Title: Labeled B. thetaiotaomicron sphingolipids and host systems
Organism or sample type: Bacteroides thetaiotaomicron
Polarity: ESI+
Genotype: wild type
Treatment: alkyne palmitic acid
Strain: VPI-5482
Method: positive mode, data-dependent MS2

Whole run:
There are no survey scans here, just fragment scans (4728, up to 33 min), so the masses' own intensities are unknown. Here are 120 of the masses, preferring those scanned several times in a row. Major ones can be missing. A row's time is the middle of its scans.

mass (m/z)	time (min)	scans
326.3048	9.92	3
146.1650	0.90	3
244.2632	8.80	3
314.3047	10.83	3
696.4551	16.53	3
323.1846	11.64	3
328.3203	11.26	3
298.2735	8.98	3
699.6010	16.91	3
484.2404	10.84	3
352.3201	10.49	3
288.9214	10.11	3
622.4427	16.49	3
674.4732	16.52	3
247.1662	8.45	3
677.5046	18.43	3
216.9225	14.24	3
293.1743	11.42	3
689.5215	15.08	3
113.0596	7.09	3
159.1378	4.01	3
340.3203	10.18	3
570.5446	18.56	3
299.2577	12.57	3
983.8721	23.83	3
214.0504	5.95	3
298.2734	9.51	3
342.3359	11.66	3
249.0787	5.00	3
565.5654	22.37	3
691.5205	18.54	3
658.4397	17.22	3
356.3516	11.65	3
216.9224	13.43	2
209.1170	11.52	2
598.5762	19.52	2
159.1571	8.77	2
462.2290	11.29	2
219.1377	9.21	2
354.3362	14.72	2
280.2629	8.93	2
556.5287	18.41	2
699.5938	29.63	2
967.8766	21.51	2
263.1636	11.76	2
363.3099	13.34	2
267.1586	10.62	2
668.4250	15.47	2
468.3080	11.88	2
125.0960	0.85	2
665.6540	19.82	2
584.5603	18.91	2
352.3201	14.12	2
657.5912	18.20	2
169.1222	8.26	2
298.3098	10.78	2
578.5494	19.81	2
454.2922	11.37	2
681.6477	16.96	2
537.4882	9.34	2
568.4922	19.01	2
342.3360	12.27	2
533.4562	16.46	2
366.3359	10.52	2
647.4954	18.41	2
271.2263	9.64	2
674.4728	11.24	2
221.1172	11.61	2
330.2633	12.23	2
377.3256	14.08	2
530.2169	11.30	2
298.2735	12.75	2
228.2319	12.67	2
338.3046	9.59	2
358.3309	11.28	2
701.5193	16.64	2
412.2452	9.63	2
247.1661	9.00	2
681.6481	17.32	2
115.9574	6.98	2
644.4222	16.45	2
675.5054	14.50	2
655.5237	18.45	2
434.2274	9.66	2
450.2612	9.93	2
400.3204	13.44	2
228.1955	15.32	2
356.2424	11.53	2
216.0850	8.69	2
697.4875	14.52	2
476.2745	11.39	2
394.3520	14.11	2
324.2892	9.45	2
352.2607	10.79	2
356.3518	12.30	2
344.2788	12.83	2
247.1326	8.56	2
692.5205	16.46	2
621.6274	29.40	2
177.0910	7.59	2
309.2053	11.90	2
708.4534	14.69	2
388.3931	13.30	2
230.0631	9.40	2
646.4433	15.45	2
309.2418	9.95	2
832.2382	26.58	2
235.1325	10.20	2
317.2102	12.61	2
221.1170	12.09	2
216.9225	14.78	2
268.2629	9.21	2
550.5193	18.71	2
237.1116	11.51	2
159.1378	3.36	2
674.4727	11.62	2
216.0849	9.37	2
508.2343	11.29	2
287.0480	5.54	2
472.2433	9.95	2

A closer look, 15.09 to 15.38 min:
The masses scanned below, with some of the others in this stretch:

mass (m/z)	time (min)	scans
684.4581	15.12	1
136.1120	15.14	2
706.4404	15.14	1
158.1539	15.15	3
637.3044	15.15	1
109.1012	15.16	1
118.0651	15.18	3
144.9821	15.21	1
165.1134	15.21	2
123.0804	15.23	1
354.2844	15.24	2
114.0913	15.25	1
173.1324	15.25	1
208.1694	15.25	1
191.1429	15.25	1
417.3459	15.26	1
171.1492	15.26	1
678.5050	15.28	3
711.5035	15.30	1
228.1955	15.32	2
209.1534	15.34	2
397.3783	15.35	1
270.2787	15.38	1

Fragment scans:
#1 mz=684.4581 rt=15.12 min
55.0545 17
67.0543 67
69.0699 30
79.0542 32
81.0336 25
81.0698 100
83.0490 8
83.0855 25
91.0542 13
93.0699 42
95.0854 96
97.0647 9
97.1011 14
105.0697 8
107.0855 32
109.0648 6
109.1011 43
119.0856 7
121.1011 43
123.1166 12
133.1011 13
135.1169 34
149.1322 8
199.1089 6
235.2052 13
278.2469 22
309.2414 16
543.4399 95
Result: phosphatidylethanolamine; PE 32:4; C37H66NO8P; [M+H]+.
Fragment ions:
- 55.0545: C4H7+
- 67.0543: C5H7+
- 69.0699: C5H9+
- 79.0542: C6H7+
- 81.0336: C5H5O+
- 81.0698: C6H9+
- 83.0490: C5H7O+
- 83.0855: C6H11+
- 91.0542: C7H7+
- 93.0699: C7H9+
- 95.0854: C7H11+
- 97.0647: C6H9O+
- 97.1011: C7H13+
- 105.0697: C8H9+
- 107.0855: C8H11+
- 109.0648: C7H9O+
- 109.1011: C8H13+
- 119.0856: C9H11+
- 121.1011: C9H13+
- 123.1166: C9H15+
- 133.1011: C10H13+
- 135.1169: C10H15+
- 149.1322: C11H17+
- 199.1089: C7H20O4P+
- 235.2052: C16H27O+
- 278.2469: C18H32NO+
- 309.2414: C19H33O3+
- 543.4399: C35H59O4+

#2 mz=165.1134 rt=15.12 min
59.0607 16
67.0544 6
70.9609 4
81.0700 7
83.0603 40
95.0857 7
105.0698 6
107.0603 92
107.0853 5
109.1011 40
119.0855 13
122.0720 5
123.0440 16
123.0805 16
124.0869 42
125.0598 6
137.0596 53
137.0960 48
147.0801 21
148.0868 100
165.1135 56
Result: Ion formula C8H13N4+; adduct and structure open. Confidence 1.00.
Fragment ions:
- 59.0607: C2H7N2+
- 67.0544: C5H7+
- 81.0700: C6H9+
- 83.0603: C4H7N2+
- 107.0603: C6H7N2+
- 122.0720: C6H8N3+
- 124.0869: C6H10N3+
- 148.0868: C8H10N3+
- 165.1135: C8H13N4+ (precursor)

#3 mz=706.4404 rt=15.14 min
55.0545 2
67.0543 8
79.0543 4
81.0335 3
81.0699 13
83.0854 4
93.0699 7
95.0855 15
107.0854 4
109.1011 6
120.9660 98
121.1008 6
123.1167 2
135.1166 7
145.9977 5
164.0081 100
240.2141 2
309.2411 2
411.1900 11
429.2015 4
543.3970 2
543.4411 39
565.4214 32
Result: Comes out with scan 1, and together they fit one molecule, C37H66NO8P, as [M+H]+ there and [M+Na]+ here. So this ion is probably C37H66NNaO8P+.
Fragment ions:
- 67.0543: C5H7+
- 79.0543: C6H7+
- 81.0699: C6H9+
- 93.0699: C7H9+
- 95.0855: C7H11+
- 107.0854: C8H11+
- 109.1011: C8H13+
- 121.1008: C9H13+
- 135.1166: C10H15+
- 145.9977: C2H6NNaO3P+
- 164.0081: C2H8NNaO4P+
- 411.1900: C19H33NaO6P+
- 543.4411: C35H59O4+
- 565.4214: C35H58NaO4+

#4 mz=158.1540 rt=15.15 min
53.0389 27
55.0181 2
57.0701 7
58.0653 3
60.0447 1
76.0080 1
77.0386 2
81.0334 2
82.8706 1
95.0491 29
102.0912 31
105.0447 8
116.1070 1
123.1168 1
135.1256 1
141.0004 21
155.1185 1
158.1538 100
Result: Ion C9H20NO+, likely [M+H]+ of C9H19NO; structure open. Confidence 0.73.
Fragment ions:
- 53.0389: C4H5+
- 55.0181: C3H3O+
- 57.0701: C4H9+
- 58.0653: C3H8N+
- 102.0912: C5H12NO+
- 158.1538: C9H20NO+ (precursor)

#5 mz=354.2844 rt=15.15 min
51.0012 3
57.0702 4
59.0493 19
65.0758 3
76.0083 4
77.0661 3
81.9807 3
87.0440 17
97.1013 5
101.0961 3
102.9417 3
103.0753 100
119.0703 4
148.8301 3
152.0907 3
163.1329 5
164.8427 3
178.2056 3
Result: Ion C17H40NO6+, likely [M+NH4]+ of C17H36O6; structure open. Confidence 0.92. Class: Organooxygen compounds.
Fragment ions:
- 57.0702: C4H9+
- 59.0493: C3H7O+
- 87.0440: C4H7O2+
- 97.1013: C7H13+
- 103.0753: C5H11O2+
- 163.1329: C8H19O3+
Ranked candidates for C17H36O6 [M+NH4]+:
- CCCCOCCOCCOCOCCOCCOCCCC: 0.24
- something else: 0.76

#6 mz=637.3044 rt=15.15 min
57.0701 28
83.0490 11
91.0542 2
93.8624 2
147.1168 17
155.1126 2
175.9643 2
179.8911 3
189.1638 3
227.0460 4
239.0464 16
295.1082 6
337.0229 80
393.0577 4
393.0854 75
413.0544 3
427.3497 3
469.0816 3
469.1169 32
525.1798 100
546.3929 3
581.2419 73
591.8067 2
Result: Tentatively CC(C)(C)c1ccc(OP2(=O)OCC3(CO2)COP(=O)(Oc2ccc(C(C)(C)C)cc2C(C)(C)C)OC3)c(C(C)(C)C)c1 (C33H50O8P2, [M+H]+). Confidence 0.65. Class: Organic phosphoric acids and derivatives.
Fragment ions:
- 57.0701: C4H9+
- 83.0490: C5H7O+
- 147.1168: C11H15+
- 239.0464: C11H12O4P+
- 295.1082: C15H20O4P+
- 337.0229: C11H15O8P2+
- 393.0854: C15H23O8P2+
- 469.1169: C21H27O8P2+
- 525.1798: C25H35O8P2+
- 581.2419: C29H43O8P2+
Ranked candidates for C33H50O8P2 [M+H]+:
- CC(C)(C)c1ccc(OP2(=O)OCC3(CO2)COP(=O)(Oc2ccc(C(C)(C)C)cc2C(C)(C)C)OC3)c(C(C)(C)C)c1: 0.65
- something else: 0.35

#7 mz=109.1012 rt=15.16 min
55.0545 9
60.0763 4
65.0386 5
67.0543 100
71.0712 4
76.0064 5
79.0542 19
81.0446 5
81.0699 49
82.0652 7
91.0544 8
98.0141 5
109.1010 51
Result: Ion formula C8H13+; adduct and structure open. Confidence 1.00.
Fragment ions:
- 55.0545: C4H7+
- 65.0386: C5H5+
- 67.0543: C5H7+
- 79.0542: C6H7+
- 81.0699: C6H9+
- 109.1010: C8H13+ (precursor)

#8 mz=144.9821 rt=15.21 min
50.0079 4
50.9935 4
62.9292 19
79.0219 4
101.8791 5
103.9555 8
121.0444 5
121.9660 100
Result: Likely inorganic or metal-containing ion. Confidence 0.80.

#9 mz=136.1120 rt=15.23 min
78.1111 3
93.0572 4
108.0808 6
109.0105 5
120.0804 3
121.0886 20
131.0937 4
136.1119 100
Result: Ion formula C9H14N+; adduct and structure open. Confidence 1.00.
Fragment ions:
- 93.0572: C6H7N+•
- 108.0808: C7H10N+
- 120.0804: C8H10N+
- 121.0886: C8H11N+•
- 136.1119: C9H14N+ (precursor)

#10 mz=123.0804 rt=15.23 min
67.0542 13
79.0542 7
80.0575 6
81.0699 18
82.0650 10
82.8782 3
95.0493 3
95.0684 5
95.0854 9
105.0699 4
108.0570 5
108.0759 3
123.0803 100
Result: Ion C8H11O+, likely [M+H]+ of C8H10O; structure open. Confidence 0.98.
Fragment ions:
- 67.0542: C5H7+
- 79.0542: C6H7+
- 81.0699: C6H9+
- 95.0493: C6H7O+
- 95.0854: C7H11+
- 105.0699: C8H9+
- 108.0570: C7H8O+•
- 123.0803: C8H11O+ (precursor)
Ranked candidates for C8H10O [M+H]+:
- 1-Phenylethanol, CC(O)c1ccccc1: 0.09
- 4-Ethylphenol, CCc1ccc(O)cc1: 0.05
- 2,6-Xylenol, Cc1cccc(C)c1O: 0.04
- 3,4-Xylenol, Cc1ccc(O)cc1C: 0.04
- 2,3-dimethylphenol, Cc1cccc(O)c1C: 0.04
- something else: 0.74

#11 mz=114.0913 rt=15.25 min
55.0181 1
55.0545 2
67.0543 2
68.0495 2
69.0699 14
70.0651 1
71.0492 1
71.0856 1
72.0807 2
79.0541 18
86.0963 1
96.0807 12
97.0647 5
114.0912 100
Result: Ion formula C6H12NO+; adduct and structure open. Confidence 1.00.
Fragment ions:
- 55.0181: C3H3O+
- 55.0545: C4H7+
- 67.0543: C5H7+
- 68.0495: C4H6N+
- 69.0699: C5H9+
- 70.0651: C4H8N+
- 71.0856: C5H11+
- 72.0807: C4H10N+
- 79.0541: C6H7+
- 86.0963: C5H12N+
- 96.0807: C6H10N+
- 97.0647: C6H9O+
- 114.0912: C6H12NO+ (precursor)

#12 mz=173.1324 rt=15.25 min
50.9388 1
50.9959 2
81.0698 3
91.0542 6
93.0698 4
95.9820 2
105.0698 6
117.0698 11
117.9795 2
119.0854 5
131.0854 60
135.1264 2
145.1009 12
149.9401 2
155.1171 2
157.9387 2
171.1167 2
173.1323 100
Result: Ion formula C13H17+; adduct and structure open. Confidence 0.99.
Fragment ions:
- 81.0698: C6H9+
- 91.0542: C7H7+
- 93.0698: C7H9+
- 105.0698: C8H9+
- 117.0698: C9H9+
- 119.0854: C9H11+
- 131.0854: C10H11+
- 145.1009: C11H13+
- 173.1323: C13H17+ (precursor)

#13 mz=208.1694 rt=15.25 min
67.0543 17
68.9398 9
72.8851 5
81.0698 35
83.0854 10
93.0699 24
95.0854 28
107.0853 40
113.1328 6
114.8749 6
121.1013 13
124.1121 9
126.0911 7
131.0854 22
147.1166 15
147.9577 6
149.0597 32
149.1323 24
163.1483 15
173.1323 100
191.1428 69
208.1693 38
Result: Ion formula C13H22NO+; adduct and structure open. Confidence 0.99.
Fragment ions:
- 67.0543: C5H7+
- 81.0698: C6H9+
- 83.0854: C6H11+
- 93.0699: C7H9+
- 95.0854: C7H11+
- 107.0853: C8H11+
- 113.1328: C8H17+
- 121.1013: C9H13+
- 124.1121: C8H14N+
- 126.0911: C7H12NO+
- 131.0854: C10H11+
- 147.1166: C11H15+
- 149.1323: C11H17+
- 163.1483: C12H19+
- 173.1323: C13H17+
- 191.1428: C13H19O+
- 208.1693: C13H22NO+ (precursor)

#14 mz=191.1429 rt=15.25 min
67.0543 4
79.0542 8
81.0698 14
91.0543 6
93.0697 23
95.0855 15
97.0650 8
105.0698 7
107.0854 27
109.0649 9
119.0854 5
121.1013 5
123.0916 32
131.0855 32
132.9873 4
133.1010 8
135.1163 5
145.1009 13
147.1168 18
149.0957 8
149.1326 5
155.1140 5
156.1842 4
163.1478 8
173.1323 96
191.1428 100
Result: Ion formula C13H19O+; adduct and structure open. Confidence 1.00.
Fragment ions:
- 67.0543: C5H7+
- 79.0542: C6H7+
- 81.0698: C6H9+
- 91.0543: C7H7+
- 93.0697: C7H9+
- 95.0855: C7H11+
- 97.0650: C6H9O+
- 105.0698: C8H9+
- 107.0854: C8H11+
- 109.0649: C7H9O+
- 119.0854: C9H11+
- 121.1013: C9H13+
- 131.0855: C10H11+
- 133.1010: C10H13+
- 135.1163: C10H15+
- 145.1009: C11H13+
- 147.1168: C11H15+
- 149.0957: C10H13O+
- 149.1326: C11H17+
- 163.1478: C12H19+
- 173.1323: C13H17+
- 191.1428: C13H19O+ (precursor)

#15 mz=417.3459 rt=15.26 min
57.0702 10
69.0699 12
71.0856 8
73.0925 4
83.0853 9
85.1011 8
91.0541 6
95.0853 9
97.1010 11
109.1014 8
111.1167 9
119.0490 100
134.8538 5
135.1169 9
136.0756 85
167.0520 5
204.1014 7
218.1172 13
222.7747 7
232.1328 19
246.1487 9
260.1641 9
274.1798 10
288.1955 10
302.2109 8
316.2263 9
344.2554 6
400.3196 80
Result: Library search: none. No formula scored well. Neutral losses: NH3 to 400.3196. Low-mass fragments fit 136.0756 C8H10NO+, 135.1169 C10H15+, 111.1167 C8H15+, 109.1014 C8H13+, 97.1010 C7H13+, 95.0853 C7H11+, 91.0541 C7H7+, 85.1011 C6H13+, 83.0853 C6H11+, 71.0856 C5H11+, 69.0699 C5H9+, 57.0702 C4H9+.

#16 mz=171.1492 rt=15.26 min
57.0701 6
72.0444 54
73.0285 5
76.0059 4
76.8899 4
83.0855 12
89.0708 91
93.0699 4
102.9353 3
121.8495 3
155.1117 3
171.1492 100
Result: Ion C9H19N2O+, likely [M+H]+ of C9H18N2O; structure open. Confidence 0.97.
Fragment ions:
- 57.0701: C4H9+
- 72.0444: C3H6NO+
- 83.0855: C6H11+
- 89.0708: C3H9N2O+
- 93.0699: C7H9+
- 171.1492: C9H19N2O+ (precursor)
Ranked candidates for C9H18N2O [M+H]+:
- 3-Cyclohexyl-1,1-dimethylurea, CN(C)C(=O)NC1CCCCC1: 0.36
- something else: 0.64

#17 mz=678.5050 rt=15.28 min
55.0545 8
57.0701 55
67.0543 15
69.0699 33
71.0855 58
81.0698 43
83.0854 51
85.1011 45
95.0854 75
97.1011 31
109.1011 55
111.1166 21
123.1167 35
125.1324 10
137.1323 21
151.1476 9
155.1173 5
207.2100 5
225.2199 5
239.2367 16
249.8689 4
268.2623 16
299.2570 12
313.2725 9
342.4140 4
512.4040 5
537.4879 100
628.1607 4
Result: Level 3: PE 31:0 | C36H72NO8P | [M+H]+.
Fragment ions:
- 55.0545: C4H7+
- 57.0701: C4H9+
- 67.0543: C5H7+
- 69.0699: C5H9+
- 71.0855: C5H11+
- 81.0698: C6H9+
- 83.0854: C6H11+
- 85.1011: C6H13+
- 95.0854: C7H11+
- 97.1011: C7H13+
- 109.1011: C8H13+
- 111.1166: C8H15+
- 123.1167: C9H15+
- 125.1324: C9H17+
- 137.1323: C10H17+
- 151.1476: C11H19+
- 207.2100: C15H27+
- 239.2367: C16H31O+
- 268.2623: C17H34NO+
- 299.2570: C18H35O3+
- 313.2725: C19H37O3+
- 537.4879: C34H65O4+

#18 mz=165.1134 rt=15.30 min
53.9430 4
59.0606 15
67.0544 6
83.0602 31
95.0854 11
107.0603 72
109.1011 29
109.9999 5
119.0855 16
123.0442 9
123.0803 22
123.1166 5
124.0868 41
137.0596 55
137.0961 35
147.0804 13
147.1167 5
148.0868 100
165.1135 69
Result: Ion formula C8H13N4+; adduct and structure open. Confidence 1.00.
Fragment ions:
- 59.0606: C2H7N2+
- 67.0544: C5H7+
- 83.0602: C4H7N2+
- 107.0603: C6H7N2+
- 124.0868: C6H10N3+
- 148.0868: C8H10N3+
- 165.1135: C8H13N4+ (precursor)

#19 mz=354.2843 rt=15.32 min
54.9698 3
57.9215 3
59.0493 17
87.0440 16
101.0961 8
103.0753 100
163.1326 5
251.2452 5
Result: Ion C17H40NO6+, likely [M+NH4]+ of C17H36O6; structure open. Confidence 0.93. Class: Organooxygen compounds.
Fragment ions:
- 59.0493: C3H7O+
- 87.0440: C4H7O2+
- 101.0961: C6H13O+
- 103.0753: C5H11O2+
- 163.1326: C8H19O3+
Ranked candidates for C17H36O6 [M+NH4]+:
- CCCCOCCOCCOCOCCOCCOCCCC: 0.24
- something else: 0.76

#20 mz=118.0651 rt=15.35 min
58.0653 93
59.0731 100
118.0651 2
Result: Ion formula C8H8N+; adduct and structure open.

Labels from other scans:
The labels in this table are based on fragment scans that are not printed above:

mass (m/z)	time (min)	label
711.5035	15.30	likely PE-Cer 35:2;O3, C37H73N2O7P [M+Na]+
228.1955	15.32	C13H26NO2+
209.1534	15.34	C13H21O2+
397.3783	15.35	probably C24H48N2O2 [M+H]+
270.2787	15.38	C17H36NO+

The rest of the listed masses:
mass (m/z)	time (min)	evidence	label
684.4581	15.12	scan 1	PE 32:4, C37H66NO8P [M+H]+
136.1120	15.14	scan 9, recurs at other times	C9H14N+ (perhaps background, or a peak's tail)
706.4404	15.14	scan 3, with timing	probably [M+Na]+ of the molecule that gives 684.4581 (PE 32:4)
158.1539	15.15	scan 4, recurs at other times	probably C9H19NO [M+H]+ (perhaps background, or a peak's tail)
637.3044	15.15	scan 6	tentatively CC(C)(C)c1ccc(OP2(=O)OCC3(CO2)COP(=O)(Oc2ccc(C(C)(C)C)cc2C(C)(C)C)OC3)c(C(C)(C)C)c1, C33H50O8P2 [M+H]+, usually a lab contaminant
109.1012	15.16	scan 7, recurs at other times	C8H13+ (perhaps background, or a peak's tail)
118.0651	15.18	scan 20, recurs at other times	probably C8H8N+ (perhaps background, or a peak's tail)
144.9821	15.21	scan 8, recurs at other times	probably an inorganic or metal-containing ion (perhaps background, or a peak's tail)
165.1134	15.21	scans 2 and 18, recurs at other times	C8H13N4+ (perhaps background, or a peak's tail)
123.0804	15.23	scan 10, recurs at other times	probably C8H10O [M+H]+ (perhaps background, or a peak's tail)
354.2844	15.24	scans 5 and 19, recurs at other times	probably C17H36O6 [M+NH4]+ (perhaps background, or a peak's tail)
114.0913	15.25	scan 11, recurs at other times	C6H12NO+ (perhaps background, or a peak's tail)
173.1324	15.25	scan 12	C13H17+
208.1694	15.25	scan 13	C13H22NO+
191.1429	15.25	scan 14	C13H19O+
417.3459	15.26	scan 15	unlabelled
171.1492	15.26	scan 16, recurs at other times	probably C9H18N2O [M+H]+ (perhaps background, or a peak's tail)
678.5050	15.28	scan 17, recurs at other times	PE 31:0, C36H72NO8P [M+H]+ (perhaps background, or a peak's tail)

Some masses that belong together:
- At 15.12 min, 2 masses probably come from one molecule, PE 32:4 (C37H66NO8P): 684.4581 [M+H]+ and 706.4404 [M+Na]+.